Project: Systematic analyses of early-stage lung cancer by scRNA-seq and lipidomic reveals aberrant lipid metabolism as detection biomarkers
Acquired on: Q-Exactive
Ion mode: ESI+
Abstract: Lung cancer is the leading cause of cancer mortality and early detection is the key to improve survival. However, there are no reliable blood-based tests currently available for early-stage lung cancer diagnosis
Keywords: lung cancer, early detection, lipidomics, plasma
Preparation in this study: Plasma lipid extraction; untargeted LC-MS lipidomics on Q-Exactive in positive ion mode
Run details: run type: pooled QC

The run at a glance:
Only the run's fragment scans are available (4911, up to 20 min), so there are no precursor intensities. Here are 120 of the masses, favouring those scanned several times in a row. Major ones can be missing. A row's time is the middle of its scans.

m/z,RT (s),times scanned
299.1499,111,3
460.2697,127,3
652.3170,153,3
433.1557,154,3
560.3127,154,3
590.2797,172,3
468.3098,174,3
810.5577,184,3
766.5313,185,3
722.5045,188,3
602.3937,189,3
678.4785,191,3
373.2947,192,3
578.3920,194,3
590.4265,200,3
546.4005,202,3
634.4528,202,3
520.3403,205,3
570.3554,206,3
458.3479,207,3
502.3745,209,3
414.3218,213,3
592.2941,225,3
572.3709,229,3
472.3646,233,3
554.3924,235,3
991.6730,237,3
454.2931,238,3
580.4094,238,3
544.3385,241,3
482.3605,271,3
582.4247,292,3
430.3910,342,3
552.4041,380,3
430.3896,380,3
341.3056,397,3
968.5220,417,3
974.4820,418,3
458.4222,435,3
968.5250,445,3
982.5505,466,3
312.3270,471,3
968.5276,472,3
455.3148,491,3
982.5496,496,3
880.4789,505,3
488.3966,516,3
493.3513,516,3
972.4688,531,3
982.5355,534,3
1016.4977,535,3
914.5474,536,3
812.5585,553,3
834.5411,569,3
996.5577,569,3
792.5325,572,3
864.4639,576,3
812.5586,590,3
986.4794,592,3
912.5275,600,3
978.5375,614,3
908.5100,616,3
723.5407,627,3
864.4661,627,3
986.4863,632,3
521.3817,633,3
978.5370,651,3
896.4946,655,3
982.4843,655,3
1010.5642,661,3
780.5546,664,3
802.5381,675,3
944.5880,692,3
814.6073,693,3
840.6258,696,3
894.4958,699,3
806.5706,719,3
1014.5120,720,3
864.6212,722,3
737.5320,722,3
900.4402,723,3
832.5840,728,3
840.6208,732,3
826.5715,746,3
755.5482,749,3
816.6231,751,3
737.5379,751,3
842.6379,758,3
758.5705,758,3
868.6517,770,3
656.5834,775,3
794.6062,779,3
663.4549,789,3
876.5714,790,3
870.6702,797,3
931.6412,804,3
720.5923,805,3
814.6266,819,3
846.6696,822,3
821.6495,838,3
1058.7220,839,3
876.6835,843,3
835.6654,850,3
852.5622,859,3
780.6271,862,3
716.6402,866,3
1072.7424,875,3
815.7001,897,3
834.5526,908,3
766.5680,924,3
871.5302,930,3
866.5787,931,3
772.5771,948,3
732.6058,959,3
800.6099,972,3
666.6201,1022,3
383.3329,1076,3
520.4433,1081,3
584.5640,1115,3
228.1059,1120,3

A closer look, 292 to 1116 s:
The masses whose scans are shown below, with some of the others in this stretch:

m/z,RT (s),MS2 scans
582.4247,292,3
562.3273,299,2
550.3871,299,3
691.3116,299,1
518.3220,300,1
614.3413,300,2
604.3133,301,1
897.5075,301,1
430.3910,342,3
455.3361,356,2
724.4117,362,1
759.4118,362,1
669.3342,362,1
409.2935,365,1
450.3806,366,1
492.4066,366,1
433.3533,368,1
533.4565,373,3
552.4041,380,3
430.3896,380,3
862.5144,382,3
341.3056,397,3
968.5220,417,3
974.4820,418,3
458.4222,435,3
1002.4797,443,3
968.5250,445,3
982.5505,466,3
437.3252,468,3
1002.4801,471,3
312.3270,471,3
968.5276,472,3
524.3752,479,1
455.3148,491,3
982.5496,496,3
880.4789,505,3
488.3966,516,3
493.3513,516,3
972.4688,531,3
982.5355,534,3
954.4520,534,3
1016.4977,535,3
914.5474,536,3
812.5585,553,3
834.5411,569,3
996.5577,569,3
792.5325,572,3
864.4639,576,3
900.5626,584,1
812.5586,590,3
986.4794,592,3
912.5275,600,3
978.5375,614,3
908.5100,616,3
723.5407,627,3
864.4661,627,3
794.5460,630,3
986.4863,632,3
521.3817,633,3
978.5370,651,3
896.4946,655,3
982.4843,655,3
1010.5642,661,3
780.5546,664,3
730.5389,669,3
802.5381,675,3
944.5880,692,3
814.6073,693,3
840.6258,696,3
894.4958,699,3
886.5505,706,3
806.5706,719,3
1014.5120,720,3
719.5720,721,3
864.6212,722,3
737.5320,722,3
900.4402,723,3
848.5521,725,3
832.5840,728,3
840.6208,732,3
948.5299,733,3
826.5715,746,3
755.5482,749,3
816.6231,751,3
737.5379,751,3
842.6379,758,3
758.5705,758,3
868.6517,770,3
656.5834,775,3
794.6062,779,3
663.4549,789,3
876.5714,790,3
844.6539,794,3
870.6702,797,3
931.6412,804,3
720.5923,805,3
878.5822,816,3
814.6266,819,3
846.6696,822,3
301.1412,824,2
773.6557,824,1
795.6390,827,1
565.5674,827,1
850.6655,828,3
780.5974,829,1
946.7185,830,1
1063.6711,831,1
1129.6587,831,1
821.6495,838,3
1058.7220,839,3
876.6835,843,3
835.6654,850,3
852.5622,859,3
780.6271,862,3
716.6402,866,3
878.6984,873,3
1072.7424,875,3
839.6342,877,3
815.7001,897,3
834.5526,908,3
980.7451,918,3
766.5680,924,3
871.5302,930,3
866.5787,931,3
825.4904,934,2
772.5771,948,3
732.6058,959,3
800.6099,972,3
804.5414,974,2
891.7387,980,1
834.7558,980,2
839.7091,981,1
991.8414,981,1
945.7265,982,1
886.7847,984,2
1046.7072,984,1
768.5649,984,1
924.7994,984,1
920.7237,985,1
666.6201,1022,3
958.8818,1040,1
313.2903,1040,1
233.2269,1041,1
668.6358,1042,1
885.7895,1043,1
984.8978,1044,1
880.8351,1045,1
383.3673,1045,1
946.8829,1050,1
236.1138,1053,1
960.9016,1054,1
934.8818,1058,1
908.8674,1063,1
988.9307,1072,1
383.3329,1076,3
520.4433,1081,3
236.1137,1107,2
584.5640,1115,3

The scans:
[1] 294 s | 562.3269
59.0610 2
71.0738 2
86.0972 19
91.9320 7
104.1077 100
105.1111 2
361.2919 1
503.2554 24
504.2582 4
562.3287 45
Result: Tentatively the lipid LPC 18:0 (C26H54NO7P, [M+K]+). (p = 0.56).
Assigned peaks: 86.0972 C5H12N+; 104.1077 C5H14NO+; 503.2554 C23H45KO7P+; 562.3287 C26H54KNO7P+ (precursor)

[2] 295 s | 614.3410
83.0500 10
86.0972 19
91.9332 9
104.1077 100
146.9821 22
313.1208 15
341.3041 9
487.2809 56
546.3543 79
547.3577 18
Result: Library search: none. Formula: undetermined. By mass alone: 104.1077 C5H14NO+, 86.0972 C5H12N+.

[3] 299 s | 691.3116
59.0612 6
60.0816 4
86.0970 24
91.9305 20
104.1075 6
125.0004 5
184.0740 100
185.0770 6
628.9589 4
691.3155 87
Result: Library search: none. Formula: undetermined. By mass alone: 104.1075 C5H14NO+, 86.0970 C5H12N+, 59.0612 C2H7N2+.

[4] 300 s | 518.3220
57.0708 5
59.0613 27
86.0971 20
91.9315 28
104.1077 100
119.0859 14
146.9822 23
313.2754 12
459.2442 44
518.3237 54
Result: Tentatively the lipid LPC 16:0 (C24H50NO7P, [M+Na]+). (p = 0.70).
Assigned peaks: 57.0708 C4H9+; 86.0971 C5H12N+; 104.1077 C5H14NO+; 119.0859 C9H11+; 146.9822 C2H5NaO4P+; 313.2754 C19H37O3+; 518.3237 C24H50NNaO7P+ (precursor)

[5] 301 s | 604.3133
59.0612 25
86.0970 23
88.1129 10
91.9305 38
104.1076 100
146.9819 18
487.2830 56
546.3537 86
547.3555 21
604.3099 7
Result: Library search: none. Formula: undetermined. By mass alone: 104.1076 C5H14NO+, 88.1129 C5H14N+, 86.0970 C5H12N+, 59.0612 C2H7N2+.

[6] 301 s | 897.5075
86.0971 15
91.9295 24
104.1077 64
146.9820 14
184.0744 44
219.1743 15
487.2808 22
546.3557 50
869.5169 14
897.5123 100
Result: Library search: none. Formula: undetermined. Precursor loses CO to 869.5169. By mass alone: 104.1077 C5H14NO+, 86.0971 C5H12N+.

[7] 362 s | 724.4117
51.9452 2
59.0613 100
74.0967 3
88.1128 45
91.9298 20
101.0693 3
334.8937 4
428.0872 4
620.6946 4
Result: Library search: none. Formula: undetermined. By mass alone: 88.1128 C5H14N+, 59.0613 C2H7N2+.

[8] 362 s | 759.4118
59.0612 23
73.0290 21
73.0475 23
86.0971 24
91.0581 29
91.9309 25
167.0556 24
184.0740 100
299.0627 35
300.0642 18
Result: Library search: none. Formula: undetermined. By mass alone: 86.0971 C5H12N+, 73.0290 C3H5O2+, 59.0612 C2H7N2+.

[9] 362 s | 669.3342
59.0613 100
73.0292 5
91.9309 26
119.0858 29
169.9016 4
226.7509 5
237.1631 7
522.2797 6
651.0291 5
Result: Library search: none. Formula: undetermined. By mass alone: 119.0858 C9H11+, 59.0613 C2H7N2+.

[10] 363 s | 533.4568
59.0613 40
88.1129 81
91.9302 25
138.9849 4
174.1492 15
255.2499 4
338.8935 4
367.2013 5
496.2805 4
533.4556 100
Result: Composition C32H62NaO4+; not identified further. Another ion of the same compound would help confirm this. Much of the strong signal is not assigned to this ion.

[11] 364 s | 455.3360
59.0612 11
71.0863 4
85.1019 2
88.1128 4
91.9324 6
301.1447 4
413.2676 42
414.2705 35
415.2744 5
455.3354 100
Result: Ion formula probably C24H48NaO6+. Another ion of the same compound would help confirm this.

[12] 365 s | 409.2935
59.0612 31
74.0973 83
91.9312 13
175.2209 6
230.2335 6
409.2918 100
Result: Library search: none. Formula candidates: C20H37N6O3+, score 0.10. By mass alone: 74.0973 C4H12N+, 59.0612 C2H7N2+.

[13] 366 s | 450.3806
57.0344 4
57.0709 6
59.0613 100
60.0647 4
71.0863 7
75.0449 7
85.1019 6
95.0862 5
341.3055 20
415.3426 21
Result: Ion formula probably C24H52NO6+. Much of the strong signal is not assigned to this ion.

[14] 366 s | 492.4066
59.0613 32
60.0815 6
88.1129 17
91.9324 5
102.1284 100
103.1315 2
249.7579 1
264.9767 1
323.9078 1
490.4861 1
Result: Ion formula probably C30H54NO4+. (p = 0.65).
Assigned peaks: 60.0815 C3H10N+; 88.1129 C5H14N+; 102.1284 C6H16N+

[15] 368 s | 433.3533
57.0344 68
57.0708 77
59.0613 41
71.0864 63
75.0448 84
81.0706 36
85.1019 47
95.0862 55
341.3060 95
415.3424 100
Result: [M+H]+ of C24H48O6; a weak lead is 3-(2,3-Dihydroxypropoxy)-2-hydroxypropyl stearate, CCCCCCCCCCCCCCCCCC(=O)OCC(O)COCC(O)CO or something close to it. (p = 0.57).
Assigned peaks: 57.0344 C3H5O+; 57.0708 C4H9+; 71.0864 C5H11+; 75.0448 C3H7O2+; 81.0706 C6H9+; 85.1019 C6H13+; 95.0862 C7H11+; 341.3060 C21H41O3+; 415.3424 C24H47O5+

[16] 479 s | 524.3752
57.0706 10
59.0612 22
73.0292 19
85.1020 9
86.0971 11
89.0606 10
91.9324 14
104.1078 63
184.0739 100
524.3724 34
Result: Composition C26H55NO7P+; not identified further. (p = 1.00).
Assigned peaks: 57.0706 C4H9+; 73.0292 C3H5O2+; 85.1020 C6H13+; 86.0971 C5H12N+; 104.1078 C5H14NO+; 524.3724 C26H55NO7P+ (precursor)

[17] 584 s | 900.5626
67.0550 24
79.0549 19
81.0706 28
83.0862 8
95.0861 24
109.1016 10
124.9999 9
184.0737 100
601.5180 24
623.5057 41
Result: Fragments are those of a phosphatidylinositol. Mass fits PI 38:6, C47H79O13P, as [M+NH4]+.
Assigned peaks: 67.0550 C5H7+; 79.0549 C6H7+; 81.0706 C6H9+; 83.0862 C6H11+; 95.0861 C7H11+; 109.1016 C8H13+

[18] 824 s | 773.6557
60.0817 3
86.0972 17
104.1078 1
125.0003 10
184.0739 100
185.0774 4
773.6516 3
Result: sphingomyelin; SM 39:1;O2; C44H89N2O6P; [M+H]+.
Assigned peaks: 86.0972 C5H12N+; 125.0003 C2H6O4P+; 773.6516 C44H90N2O6P+ (precursor)

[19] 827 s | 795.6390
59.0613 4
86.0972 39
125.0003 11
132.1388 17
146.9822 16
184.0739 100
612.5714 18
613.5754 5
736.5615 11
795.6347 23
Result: Appears at about the same time as scan 18, and together they fit one molecule, C44H89N2O6P, as [M+H]+ there and [M+Na]+ here. The ion is then C44H89N2NaO6P+.
Assigned peaks: 86.0972 C5H12N+; 132.1388 C7H18NO+; 736.5615 C41H80NNaO6P+; 795.6347 C44H89N2NaO6P+ (precursor)

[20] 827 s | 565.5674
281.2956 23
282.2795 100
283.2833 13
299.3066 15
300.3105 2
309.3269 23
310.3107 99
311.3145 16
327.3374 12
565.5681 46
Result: Likely N-[2-(hexadecanoylamino)ethyl]octadecanamide, CCCCCCCCCCCCCCCCCC(=O)NCCNC(=O)CCCCCCCCCCCCCCC or a close isomer (C36H72N2O2, [M+H]+). (p = 0.73). Likely class: Fatty Acyls.
Assigned peaks: 281.2956 C18H37N2+; 282.2795 C18H36NO+; 299.3066 C18H39N2O+; 309.3269 C20H41N2+; 310.3107 C20H40NO+; 327.3374 C20H43N2O+; 565.5681 C36H73N2O2+ (precursor)

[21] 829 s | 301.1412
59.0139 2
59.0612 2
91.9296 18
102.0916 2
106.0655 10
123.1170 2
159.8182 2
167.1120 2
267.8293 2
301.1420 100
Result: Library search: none. Formula: undetermined. By mass alone: 106.0655 C7H8N+, 59.0612 C2H7N2+, 59.0139 C2H3O2+.

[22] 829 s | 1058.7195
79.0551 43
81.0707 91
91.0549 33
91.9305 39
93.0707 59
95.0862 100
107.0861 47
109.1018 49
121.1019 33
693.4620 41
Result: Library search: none. Formula: undetermined. By mass alone: 121.1019 C9H13+, 109.1018 C8H13+, 107.0861 C8H11+, 95.0862 C7H11+, 93.0707 C7H9+, 91.0549 C7H7+, 81.0707 C6H9+, 79.0551 C6H7+.

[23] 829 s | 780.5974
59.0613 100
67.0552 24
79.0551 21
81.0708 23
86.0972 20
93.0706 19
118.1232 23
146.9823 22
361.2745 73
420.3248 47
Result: Ion formula probably C45H83NO7P+. This scan alone may not settle the call. (p = 0.73).
Assigned peaks: 67.0552 C5H7+; 79.0551 C6H7+; 81.0708 C6H9+; 86.0972 C5H12N+; 93.0706 C7H9+; 118.1232 C6H16NO+; 361.2745 C23H37O3+; 420.3248 C22H47NO4P+

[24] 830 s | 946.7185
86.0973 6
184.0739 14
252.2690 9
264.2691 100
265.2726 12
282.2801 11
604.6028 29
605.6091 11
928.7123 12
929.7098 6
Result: Ion C52H100NO13+, likely [M+H]+ of C52H99NO13; structure open. (p = 0.86). Likely class: Sphingolipids.
Assigned peaks: 86.0973 C5H12N+; 252.2690 C17H34N+; 264.2691 C18H34N+; 282.2801 C18H36NO+; 604.6028 C40H78NO2+; 928.7123 C52H98NO12+

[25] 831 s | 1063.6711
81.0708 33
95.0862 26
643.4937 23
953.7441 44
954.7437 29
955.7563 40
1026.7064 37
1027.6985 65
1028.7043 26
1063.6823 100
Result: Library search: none. Formula: undetermined. Precursor loses HCl to 1027.6985. By mass alone: 95.0862 C7H11+, 81.0708 C6H9+.

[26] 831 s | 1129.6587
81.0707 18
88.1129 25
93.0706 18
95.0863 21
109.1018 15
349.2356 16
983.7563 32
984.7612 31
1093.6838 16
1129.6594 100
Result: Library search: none. Formula: undetermined. Precursor loses HCl to 1093.6838. By mass alone: 109.1018 C8H13+, 95.0863 C7H11+, 93.0706 C7H9+, 88.1129 C5H14N+, 81.0707 C6H9+.

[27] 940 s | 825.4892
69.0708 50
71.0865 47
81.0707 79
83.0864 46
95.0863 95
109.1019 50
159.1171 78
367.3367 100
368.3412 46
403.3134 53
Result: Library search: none. Formula: undetermined. By mass alone: 109.1019 C8H13+, 95.0863 C7H11+, 83.0864 C6H11+, 81.0707 C6H9+, 71.0865 C5H11+, 69.0708 C5H9+.

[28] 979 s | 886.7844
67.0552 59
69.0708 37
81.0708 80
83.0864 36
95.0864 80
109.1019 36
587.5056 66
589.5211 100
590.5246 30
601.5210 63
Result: triacylglycerol; TG 53:4; C56H100O6; [M+NH4]+.
Assigned peaks: 67.0552 C5H7+; 69.0708 C5H9+; 81.0708 C6H9+; 83.0864 C6H11+; 95.0864 C7H11+; 109.1019 C8H13+; 587.5056 C38H67O4+; 589.5211 C38H69O4+; 601.5210 C39H69O4+

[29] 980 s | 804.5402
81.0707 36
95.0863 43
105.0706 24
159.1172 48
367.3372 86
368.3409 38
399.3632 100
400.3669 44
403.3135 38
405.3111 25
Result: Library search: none. Formula: undetermined. By mass alone: 105.0706 C8H9+, 95.0863 C7H11+, 81.0707 C6H9+.

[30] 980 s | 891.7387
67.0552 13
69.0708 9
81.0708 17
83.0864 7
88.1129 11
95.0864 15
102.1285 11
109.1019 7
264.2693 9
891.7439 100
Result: Comes out with scan 28, and together they fit one molecule, C56H100O6, as [M+NH4]+ there and [M+Na]+ here. That would make the ion C56H100NaO6+.
Assigned peaks: 67.0552 C5H7+; 69.0708 C5H9+; 81.0708 C6H9+; 83.0864 C6H11+; 95.0864 C7H11+; 109.1019 C8H13+; 891.7439 C56H100NaO6+ (precursor)

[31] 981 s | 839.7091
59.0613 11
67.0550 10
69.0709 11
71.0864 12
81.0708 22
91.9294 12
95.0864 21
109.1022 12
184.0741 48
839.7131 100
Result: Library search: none. Formula: undetermined. By mass alone: 109.1022 C8H13+, 95.0864 C7H11+, 81.0708 C6H9+, 71.0864 C5H11+, 69.0709 C5H9+, 67.0550 C5H7+, 59.0613 C2H7N2+.

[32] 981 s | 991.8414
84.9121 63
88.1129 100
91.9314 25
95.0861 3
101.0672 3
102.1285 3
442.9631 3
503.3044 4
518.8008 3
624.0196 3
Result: Ion formula probably C63H111N2O6+. Another ion of the same compound would help confirm this. (p = 0.83).
Assigned peaks: 88.1129 C5H14N+

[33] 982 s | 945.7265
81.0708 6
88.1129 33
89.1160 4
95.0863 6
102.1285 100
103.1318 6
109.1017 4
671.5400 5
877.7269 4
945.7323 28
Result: Composition C59H102KO6+; not identified further. Another ion of the same compound would help confirm this. Much of the strong signal is not assigned to this ion.

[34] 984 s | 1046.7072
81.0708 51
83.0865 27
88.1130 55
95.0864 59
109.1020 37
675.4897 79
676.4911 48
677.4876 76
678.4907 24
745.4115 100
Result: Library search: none. Formula: undetermined. By mass alone: 109.1020 C8H13+, 95.0864 C7H11+, 88.1130 C5H14N+, 83.0865 C6H11+, 81.0708 C6H9+.

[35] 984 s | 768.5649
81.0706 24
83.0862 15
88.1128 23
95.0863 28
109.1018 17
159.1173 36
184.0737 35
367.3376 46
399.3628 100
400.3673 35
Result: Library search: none. Formula: undetermined. By mass alone: 159.1173 C12H15+, 109.1018 C8H13+, 95.0863 C7H11+, 88.1128 C5H14N+, 83.0862 C6H11+, 81.0706 C6H9+.

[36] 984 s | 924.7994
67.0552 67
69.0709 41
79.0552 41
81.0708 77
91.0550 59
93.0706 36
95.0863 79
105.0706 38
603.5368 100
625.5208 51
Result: Lipid: TG 56:6 (C59H102O6, [M+NH4]+).
Assigned peaks: 67.0552 C5H7+; 69.0709 C5H9+; 79.0552 C6H7+; 81.0708 C6H9+; 91.0550 C7H7+; 93.0706 C7H9+; 95.0863 C7H11+; 105.0706 C8H9+; 603.5368 C39H71O4+; 625.5208 C41H69O4+

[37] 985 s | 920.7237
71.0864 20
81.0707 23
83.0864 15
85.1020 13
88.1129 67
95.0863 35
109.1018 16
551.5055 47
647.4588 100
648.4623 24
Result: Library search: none. Formula: undetermined. By mass alone: 109.1018 C8H13+, 95.0863 C7H11+, 88.1129 C5H14N+, 85.1020 C6H13+, 83.0864 C6H11+, 81.0707 C6H9+, 71.0864 C5H11+.

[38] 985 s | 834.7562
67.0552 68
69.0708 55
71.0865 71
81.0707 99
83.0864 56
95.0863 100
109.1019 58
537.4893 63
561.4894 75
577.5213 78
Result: [M+NH4]+ of TG 49:2, C52H96O6 (rule-based lipid annotation).
Assigned peaks: 67.0552 C5H7+; 69.0708 C5H9+; 71.0865 C5H11+; 81.0707 C6H9+; 83.0864 C6H11+; 95.0863 C7H11+; 109.1019 C8H13+; 537.4893 C34H65O4+; 561.4894 C36H65O4+; 577.5213 C37H69O4+

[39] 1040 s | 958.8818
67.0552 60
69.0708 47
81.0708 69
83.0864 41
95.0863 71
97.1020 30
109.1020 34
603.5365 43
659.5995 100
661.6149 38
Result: Composition C61H116NO6+; not identified further. (p = 0.99).
Assigned peaks: 67.0552 C5H7+; 69.0708 C5H9+; 81.0708 C6H9+; 83.0864 C6H11+; 95.0863 C7H11+; 97.1020 C7H13+; 109.1020 C8H13+; 603.5365 C39H71O4+; 659.5995 C43H79O4+; 661.6149 C43H81O4+

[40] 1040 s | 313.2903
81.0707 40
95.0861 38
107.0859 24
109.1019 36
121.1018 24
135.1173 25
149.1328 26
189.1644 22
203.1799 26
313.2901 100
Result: Composition C23H37+; not identified further. (p = 0.90).
Assigned peaks: 81.0707 C6H9+; 95.0861 C7H11+; 107.0859 C8H11+; 109.1019 C8H13+; 121.1018 C9H13+; 135.1173 C10H15+; 149.1328 C11H17+; 189.1644 C14H21+; 203.1799 C15H23+; 313.2901 C23H37+ (precursor)

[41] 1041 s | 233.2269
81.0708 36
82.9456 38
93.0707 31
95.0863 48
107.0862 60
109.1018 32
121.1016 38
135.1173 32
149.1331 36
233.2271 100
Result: Composition C17H29+; not identified further. (p = 0.98).
Assigned peaks: 81.0708 C6H9+; 93.0707 C7H9+; 95.0863 C7H11+; 107.0862 C8H11+; 109.1018 C8H13+; 121.1016 C9H13+; 135.1173 C10H15+; 149.1331 C11H17+; 233.2271 C17H29+ (precursor)
Possible structures for C17H30O [M+H-H2O]+ (probability): heptadeca-7,9,12-trien-6-ol, CCCCC=CCC=CC=CC(O)CCCCC: 24%; heptadeca-9,11,14-trien-8-ol, CCC=CCC=CC=CC(O)CCCCCCC: 7%; CC(C)=CCCC1=CCC(C)(C(C)(C)O)C(C)C1: 6%; not listed: 63%

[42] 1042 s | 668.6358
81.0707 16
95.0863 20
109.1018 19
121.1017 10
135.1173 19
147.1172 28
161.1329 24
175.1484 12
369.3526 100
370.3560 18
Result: CE 18:1, C45H78O2, [M+NH4]+; cholesteryl ester by its class-specific fragments.
Assigned peaks: 81.0707 C6H9+; 95.0863 C7H11+; 109.1018 C8H13+; 121.1017 C9H13+; 135.1173 C10H15+; 147.1172 C11H15+; 161.1329 C12H17+; 175.1484 C13H19+; 369.3526 C27H45+

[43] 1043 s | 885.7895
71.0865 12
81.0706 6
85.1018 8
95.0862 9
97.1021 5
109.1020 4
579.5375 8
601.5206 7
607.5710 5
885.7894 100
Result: Ion C55H106NaO6+, likely [M+Na]+ of C55H106O6; structure open. (p = 0.92).
Assigned peaks: 71.0865 C5H11+; 81.0706 C6H9+; 85.1018 C6H13+; 95.0862 C7H11+; 97.1021 C7H13+; 109.1020 C8H13+; 601.5206 C37H70NaO4+; 885.7894 C55H106NaO6+ (precursor)

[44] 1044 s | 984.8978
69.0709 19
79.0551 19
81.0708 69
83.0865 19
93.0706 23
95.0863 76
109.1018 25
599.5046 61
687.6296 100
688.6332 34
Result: Composition C63H118NO6+; not identified further. (p = 1.00).
Assigned peaks: 69.0709 C5H9+; 79.0551 C6H7+; 81.0708 C6H9+; 83.0865 C6H11+; 93.0706 C7H9+; 95.0863 C7H11+; 109.1018 C8H13+; 599.5046 C39H67O4+; 687.6296 C45H83O4+

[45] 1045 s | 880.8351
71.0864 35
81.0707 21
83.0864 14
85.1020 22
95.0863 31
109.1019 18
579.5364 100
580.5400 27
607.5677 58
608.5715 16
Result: Appears at about the same time as scan 43, and together they fit one molecule, C55H106O6, as [M+Na]+ there and [M+NH4]+ here. triacylglycerol; TG 52:0; C55H106O6; [M+NH4]+.
Assigned peaks: 71.0864 C5H11+; 81.0707 C6H9+; 83.0864 C6H11+; 85.1020 C6H13+; 95.0863 C7H11+; 109.1019 C8H13+; 579.5364 C37H71O4+; 607.5677 C39H75O4+

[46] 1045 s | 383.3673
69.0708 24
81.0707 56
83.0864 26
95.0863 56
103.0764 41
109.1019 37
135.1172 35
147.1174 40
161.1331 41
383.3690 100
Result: Composition C28H47+; not identified further. (p = 1.00).
Assigned peaks: 69.0708 C5H9+; 81.0707 C6H9+; 83.0864 C6H11+; 95.0863 C7H11+; 109.1019 C8H13+; 135.1172 C10H15+; 147.1174 C11H15+; 161.1331 C12H17+; 383.3690 C28H47+ (precursor)
Possible structures (probability): Campesterol, CC(C)C(C)CCC(C)C1CCC2C3CC=C4CC(O)CCC4(C)C3CCC12C as [M+H-H2O]+: 26%; 6alpha-hydroxycampestanol, CC(C)C(C)CCC(C)C1CCC2C3CC(O)C4CC(O)CCC4(C)C3CCC12C as [M+H-2H2O]+: 4%; not listed: 70%

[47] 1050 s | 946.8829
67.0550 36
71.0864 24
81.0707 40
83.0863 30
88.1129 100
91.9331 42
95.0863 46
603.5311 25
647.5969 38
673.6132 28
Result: Composition C60H116NO6+; not identified further. (p = 0.95). Likely class: Glycerolipids.
Assigned peaks: 67.0550 C5H7+; 71.0864 C5H11+; 81.0707 C6H9+; 83.0863 C6H11+; 95.0863 C7H11+; 647.5969 C42H79O4+; 673.6132 C44H81O4+

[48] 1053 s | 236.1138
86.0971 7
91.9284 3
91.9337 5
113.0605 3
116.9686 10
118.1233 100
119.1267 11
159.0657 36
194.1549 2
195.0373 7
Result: Composition C9H18NO6+; not identified further. (p = 0.98).
Assigned peaks: 159.0657 C7H11O4+

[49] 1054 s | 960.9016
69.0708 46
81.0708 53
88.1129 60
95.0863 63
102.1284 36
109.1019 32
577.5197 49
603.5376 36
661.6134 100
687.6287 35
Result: Composition C61H118NO6+; not identified further. (p = 1.00).
Assigned peaks: 69.0708 C5H9+; 81.0708 C6H9+; 95.0863 C7H11+; 109.1019 C8H13+; 577.5197 C37H69O4+; 603.5376 C39H71O4+; 661.6134 C43H81O4+; 687.6287 C45H83O4+

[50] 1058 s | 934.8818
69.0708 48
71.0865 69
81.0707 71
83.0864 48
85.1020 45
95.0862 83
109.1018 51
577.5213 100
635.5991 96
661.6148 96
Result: Composition C59H116NO6+; not identified further. (p = 0.99).
Assigned peaks: 69.0708 C5H9+; 71.0865 C5H11+; 81.0707 C6H9+; 83.0864 C6H11+; 85.1020 C6H13+; 95.0862 C7H11+; 109.1018 C8H13+; 577.5213 C37H69O4+; 635.5991 C41H79O4+; 661.6148 C43H81O4+

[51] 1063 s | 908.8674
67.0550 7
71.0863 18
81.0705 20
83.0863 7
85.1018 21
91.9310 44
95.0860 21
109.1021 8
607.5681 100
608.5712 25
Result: triacylglycerol; TG 54:0; C57H110O6; [M+NH4]+. Only the total of carbons and double bonds is known.
Assigned peaks: 67.0550 C5H7+; 71.0863 C5H11+; 81.0705 C6H9+; 83.0863 C6H11+; 85.1018 C6H13+; 95.0860 C7H11+; 109.1021 C8H13+; 607.5681 C39H75O4+

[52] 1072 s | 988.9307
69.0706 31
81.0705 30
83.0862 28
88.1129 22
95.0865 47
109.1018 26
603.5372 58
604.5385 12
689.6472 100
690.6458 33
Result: Composition C63H122NO6+; not identified further. (p = 1.00).
Assigned peaks: 69.0706 C5H9+; 81.0705 C6H9+; 83.0862 C6H11+; 95.0865 C7H11+; 109.1018 C8H13+; 603.5372 C39H71O4+; 689.6472 C45H85O4+; 690.6458 C44H84NO4+

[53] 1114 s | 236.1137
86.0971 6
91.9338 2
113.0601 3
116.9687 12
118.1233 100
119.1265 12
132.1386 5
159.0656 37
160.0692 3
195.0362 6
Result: Composition C9H18NO6+; not identified further. (p = 0.98).
Assigned peaks: 159.0656 C7H11O4+

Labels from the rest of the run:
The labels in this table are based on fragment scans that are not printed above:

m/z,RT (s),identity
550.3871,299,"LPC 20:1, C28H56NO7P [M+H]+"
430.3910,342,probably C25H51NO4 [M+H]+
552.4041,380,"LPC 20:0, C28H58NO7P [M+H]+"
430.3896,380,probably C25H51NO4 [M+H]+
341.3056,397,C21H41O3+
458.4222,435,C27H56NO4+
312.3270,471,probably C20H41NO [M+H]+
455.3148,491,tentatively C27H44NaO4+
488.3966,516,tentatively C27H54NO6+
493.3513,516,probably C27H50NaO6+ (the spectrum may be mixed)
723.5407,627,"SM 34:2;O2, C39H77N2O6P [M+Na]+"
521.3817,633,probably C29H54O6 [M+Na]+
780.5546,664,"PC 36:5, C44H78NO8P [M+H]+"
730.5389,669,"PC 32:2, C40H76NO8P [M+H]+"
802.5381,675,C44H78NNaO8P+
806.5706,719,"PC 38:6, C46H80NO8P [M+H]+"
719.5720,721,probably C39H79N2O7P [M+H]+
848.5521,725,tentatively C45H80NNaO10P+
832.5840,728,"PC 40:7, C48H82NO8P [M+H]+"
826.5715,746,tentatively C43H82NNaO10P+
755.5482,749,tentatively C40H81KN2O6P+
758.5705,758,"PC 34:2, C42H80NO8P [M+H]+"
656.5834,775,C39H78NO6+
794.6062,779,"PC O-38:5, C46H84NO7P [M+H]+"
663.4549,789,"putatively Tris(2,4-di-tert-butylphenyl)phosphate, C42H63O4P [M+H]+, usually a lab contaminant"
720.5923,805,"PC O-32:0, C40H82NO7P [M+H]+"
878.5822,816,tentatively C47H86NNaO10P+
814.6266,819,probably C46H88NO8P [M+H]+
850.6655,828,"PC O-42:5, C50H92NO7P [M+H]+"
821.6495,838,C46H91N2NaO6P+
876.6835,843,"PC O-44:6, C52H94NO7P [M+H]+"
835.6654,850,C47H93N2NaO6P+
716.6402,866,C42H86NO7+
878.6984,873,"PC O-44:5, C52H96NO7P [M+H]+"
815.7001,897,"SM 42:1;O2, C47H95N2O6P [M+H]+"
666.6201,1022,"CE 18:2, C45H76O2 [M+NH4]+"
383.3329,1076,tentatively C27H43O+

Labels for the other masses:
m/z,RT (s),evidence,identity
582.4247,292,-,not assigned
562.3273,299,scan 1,"tentatively LPC 18:0, C26H54NO7P [M+K]+"
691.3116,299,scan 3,not assigned
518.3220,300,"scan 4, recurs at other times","tentatively LPC 16:0, C24H50NO7P [M+Na]+ (perhaps background, or a peak's tail)"
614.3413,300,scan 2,not assigned
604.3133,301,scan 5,not assigned
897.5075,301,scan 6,not assigned
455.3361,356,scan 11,tentatively C24H48NaO6+
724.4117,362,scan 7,not assigned
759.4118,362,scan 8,not assigned
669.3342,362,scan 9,not assigned
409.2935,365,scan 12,not assigned
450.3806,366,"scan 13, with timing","probably [M+NH4]+ of the molecule that gives 433.3533 (C24H48O6), usually a lab contaminant"
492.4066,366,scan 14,tentatively C30H54NO4+
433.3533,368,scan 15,"tentatively 3-(2,3-Dihydroxypropoxy)-2-hydroxypropyl stearate or an isomer, C24H48O6 [M+H]+, usually a lab contaminant"
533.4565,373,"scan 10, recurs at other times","probably C32H62NaO4+ (the spectrum may be mixed) (perhaps background, or a peak's tail)"
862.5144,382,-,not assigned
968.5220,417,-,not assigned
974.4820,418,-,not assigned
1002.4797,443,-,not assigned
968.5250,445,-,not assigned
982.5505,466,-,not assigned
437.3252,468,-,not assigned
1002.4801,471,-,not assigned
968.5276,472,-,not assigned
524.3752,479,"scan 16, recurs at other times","C26H55NO7P+ (perhaps background, or a peak's tail)"
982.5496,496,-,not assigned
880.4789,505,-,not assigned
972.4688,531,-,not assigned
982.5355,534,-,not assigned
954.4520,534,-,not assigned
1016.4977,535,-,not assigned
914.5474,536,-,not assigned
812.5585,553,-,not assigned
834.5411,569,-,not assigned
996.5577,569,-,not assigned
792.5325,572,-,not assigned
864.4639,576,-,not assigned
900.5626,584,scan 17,"PI 38:6, C47H79O13P [M+NH4]+"
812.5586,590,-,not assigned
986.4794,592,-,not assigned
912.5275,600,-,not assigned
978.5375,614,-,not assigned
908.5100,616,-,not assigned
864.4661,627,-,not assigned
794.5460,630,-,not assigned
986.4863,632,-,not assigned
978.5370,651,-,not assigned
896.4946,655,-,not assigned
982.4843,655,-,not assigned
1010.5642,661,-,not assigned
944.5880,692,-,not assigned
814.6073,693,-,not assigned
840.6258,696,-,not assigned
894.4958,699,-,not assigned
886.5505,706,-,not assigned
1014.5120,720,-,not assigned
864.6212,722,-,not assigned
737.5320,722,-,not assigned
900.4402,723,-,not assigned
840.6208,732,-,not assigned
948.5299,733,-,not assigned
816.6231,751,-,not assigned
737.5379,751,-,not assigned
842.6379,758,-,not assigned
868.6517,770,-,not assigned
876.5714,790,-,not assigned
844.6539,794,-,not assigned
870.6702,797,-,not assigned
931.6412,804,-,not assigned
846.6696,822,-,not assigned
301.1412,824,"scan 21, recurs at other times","not assigned (perhaps background, or a peak's tail)"
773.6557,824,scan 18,"SM 39:1;O2, C44H89N2O6P [M+H]+"
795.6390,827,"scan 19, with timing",probably [M+Na]+ of the molecule that gives 773.6557 (SM 39:1;O2)
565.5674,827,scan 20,"likely N-[2-(hexadecanoylamino)ethyl]octadecanamide or an isomer, C36H72N2O2 [M+H]+, usually a lab contaminant"
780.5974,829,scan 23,tentatively C45H83NO7P+
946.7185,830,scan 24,probably C52H99NO13 [M+H]+
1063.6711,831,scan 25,not assigned
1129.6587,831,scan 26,not assigned
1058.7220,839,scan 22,not assigned
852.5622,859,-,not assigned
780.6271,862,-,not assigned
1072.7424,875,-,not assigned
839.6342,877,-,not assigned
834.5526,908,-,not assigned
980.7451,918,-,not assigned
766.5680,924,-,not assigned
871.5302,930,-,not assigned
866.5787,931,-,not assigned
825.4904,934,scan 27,not assigned
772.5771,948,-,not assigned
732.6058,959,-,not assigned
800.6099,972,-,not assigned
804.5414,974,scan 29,not assigned
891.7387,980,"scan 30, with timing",probably [M+Na]+ of the molecule that gives 886.7847 (TG 53:4)
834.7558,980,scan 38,"TG 49:2, C52H96O6 [M+NH4]+"
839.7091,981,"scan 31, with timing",probably [M+Na]+ of the molecule that gives 834.7558 (TG 49:2)
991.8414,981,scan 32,tentatively C63H111N2O6+
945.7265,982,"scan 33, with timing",probably [M+K]+ of the molecule that gives 924.7994 (TG 56:6)
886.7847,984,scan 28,"TG 53:4, C56H100O6 [M+NH4]+"
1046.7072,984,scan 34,not assigned
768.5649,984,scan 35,not assigned
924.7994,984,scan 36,"TG 56:6, C59H102O6 [M+NH4]+"
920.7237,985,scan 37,not assigned
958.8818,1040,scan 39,C61H116NO6+
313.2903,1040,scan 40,C23H37+
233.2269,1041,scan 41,C17H29+
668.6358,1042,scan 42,"CE 18:1, C45H78O2 [M+NH4]+"
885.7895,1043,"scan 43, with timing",probably [M+Na]+ of the molecule that gives 880.8351 (TG 52:0)
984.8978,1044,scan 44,C63H118NO6+
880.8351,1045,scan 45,"TG 52:0, C55H106O6 [M+NH4]+"
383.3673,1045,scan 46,C28H47+
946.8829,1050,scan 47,C60H116NO6+
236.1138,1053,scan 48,C9H18NO6+
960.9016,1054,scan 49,C61H118NO6+
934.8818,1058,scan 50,C59H116NO6+
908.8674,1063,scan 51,"TG 54:0, C57H110O6 [M+NH4]+"
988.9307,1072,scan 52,C63H122NO6+
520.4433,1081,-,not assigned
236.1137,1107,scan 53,C9H18NO6+
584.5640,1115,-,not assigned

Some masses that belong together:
- At 368 s, 2 masses probably come from one molecule, tentatively 3-(2,3-Dihydroxypropoxy)-2-hydroxypropyl stearate or an isomer (C24H48O6), usually a lab contaminant: 433.3533 [M+H]+ and 450.3806 [M+NH4]+.
- At 824 s, 2 masses probably come from one molecule, SM 39:1;O2 (C44H89N2O6P): 773.6557 [M+H]+ and 795.6390 [M+Na]+.
- At 980 s, 2 masses probably come from one molecule, TG 49:2 (C52H96O6): 834.7558 [M+NH4]+ and 839.7091 [M+Na]+.
- At 984 s, 2 masses probably come from one molecule, TG 53:4 (C56H100O6): 886.7847 [M+NH4]+ and 891.7387 [M+Na]+.
- At 984 s, 2 masses probably come from one molecule, TG 56:6 (C59H102O6): 924.7994 [M+NH4]+ and 945.7265 [M+K]+.
- At 1045 s, 2 masses probably come from one molecule, TG 52:0 (C55H106O6): 880.8351 [M+NH4]+ and 885.7895 [M+Na]+.